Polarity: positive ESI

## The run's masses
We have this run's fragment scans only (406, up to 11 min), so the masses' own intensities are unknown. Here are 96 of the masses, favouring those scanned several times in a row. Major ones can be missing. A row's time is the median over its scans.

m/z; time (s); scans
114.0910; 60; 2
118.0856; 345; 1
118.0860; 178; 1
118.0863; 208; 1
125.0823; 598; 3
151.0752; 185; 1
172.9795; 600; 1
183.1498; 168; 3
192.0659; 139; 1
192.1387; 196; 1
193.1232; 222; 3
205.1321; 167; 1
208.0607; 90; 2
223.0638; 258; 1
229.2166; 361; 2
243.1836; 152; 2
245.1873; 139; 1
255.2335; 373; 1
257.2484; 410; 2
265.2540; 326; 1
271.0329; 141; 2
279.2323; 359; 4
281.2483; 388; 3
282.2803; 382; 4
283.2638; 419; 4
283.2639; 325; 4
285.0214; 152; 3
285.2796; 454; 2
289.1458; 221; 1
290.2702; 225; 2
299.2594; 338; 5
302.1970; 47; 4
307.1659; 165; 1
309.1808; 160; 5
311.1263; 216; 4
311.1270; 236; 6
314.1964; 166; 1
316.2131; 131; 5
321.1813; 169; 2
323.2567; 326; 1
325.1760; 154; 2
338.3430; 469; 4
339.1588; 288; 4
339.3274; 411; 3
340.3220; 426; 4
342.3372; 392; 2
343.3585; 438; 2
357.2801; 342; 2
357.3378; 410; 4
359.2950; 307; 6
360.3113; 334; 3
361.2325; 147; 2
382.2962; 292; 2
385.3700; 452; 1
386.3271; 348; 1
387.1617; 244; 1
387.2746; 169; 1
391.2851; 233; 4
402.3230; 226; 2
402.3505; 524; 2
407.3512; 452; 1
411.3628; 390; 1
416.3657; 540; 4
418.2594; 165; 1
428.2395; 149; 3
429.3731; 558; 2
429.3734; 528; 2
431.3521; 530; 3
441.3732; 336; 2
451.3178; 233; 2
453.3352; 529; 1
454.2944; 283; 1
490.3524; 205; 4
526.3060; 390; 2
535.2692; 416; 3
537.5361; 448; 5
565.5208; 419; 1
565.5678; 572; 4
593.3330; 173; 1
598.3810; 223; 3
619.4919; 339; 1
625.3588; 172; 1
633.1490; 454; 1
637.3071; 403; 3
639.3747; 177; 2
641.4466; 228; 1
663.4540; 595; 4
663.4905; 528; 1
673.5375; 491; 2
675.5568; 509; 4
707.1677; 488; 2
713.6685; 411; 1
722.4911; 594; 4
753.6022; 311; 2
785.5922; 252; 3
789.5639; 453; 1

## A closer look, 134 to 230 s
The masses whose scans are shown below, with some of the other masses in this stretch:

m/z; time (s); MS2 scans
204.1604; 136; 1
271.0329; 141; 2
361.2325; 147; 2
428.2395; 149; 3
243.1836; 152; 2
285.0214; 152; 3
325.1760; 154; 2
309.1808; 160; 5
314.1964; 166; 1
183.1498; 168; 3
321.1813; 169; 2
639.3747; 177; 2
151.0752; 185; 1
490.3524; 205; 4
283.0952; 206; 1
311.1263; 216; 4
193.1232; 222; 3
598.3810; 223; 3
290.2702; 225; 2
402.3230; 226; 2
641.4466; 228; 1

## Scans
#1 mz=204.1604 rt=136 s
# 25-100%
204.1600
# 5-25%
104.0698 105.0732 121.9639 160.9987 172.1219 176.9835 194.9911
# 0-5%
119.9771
Ion formula probably C10H22NO3+. A better scan would help confirm this.

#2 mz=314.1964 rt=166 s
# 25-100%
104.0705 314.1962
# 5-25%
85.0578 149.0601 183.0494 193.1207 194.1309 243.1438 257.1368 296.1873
Ion formula probably C16H28NO5+.
Annotated peaks: 104.0705 C4H10NO2+; 149.0601 C9H9O2+; 194.1309 C12H18O2+•; 257.1368 C13H21O5+ (loss of C3H7N); 296.1873 C16H26NO4+ (loss of H2O); 314.1962 C16H28NO5+ precursor

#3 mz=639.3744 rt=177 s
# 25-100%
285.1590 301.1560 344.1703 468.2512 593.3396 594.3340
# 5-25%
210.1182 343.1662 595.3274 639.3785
Likely formula C35H50N4O7 ([M+H]+, ion C35H51N4O7+). Likely class: Tetrapyrroles and derivatives. A better scan would help confirm this.
Annotated peaks: 285.1590 C17H21N2O2+; 301.1560 C17H21N2O3+; 343.1662 C19H23N2O4+; 344.1703 C16H26NO7+; 468.2512 C26H34N3O5+ (loss of C9H17NO2); 595.3274 C33H45N3O7+•; 639.3785 C35H51N4O7+ precursor

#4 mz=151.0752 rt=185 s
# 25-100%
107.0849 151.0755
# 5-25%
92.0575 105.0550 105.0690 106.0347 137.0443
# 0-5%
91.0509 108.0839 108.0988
Likely formula C9H10O2 ([M+H]+, ion C9H11O2+). A better scan would help confirm this.
Annotated peaks: 105.0690 C8H9+ (loss of CH2O2); 107.0849 C8H11+ (loss of CO2); 151.0755 C9H11O2+ precursor

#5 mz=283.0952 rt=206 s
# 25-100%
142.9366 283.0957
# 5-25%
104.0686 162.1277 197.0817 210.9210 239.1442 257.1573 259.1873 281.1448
Formula: undetermined. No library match.

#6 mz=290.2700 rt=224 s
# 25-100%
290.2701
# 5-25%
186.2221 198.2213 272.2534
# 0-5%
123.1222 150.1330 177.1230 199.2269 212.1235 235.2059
Ion formula probably C16H36NO3+.

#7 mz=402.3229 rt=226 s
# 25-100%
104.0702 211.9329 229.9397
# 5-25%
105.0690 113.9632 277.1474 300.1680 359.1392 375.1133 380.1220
Low-mass fragments fit 104.0702 C4H10NO2+. Formula: undetermined. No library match.

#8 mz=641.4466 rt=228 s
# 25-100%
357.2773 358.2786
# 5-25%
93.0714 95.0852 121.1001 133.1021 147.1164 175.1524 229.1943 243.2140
Low-mass fragments fit 147.1164 C11H15+, 133.1021 C10H13+, 95.0852 C7H11+. Formula: undetermined. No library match.

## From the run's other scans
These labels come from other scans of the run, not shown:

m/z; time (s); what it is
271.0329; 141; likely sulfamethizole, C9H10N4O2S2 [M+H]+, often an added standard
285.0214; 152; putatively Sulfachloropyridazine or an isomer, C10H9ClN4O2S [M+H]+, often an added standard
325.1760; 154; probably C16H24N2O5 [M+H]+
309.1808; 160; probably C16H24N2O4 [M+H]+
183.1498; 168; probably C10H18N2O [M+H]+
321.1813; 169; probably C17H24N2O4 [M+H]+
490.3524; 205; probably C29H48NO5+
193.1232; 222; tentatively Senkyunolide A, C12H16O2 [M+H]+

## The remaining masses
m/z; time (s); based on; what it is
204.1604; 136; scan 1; tentatively C10H22NO3+
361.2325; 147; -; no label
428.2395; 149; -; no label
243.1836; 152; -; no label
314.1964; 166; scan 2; tentatively C16H28NO5+
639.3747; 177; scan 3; probably C35H50N4O7 [M+H]+
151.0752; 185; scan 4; probably C9H10O2 [M+H]+
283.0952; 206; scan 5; no label
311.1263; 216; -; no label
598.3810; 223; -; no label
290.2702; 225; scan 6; tentatively C16H36NO3+
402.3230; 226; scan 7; no label
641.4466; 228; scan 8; no label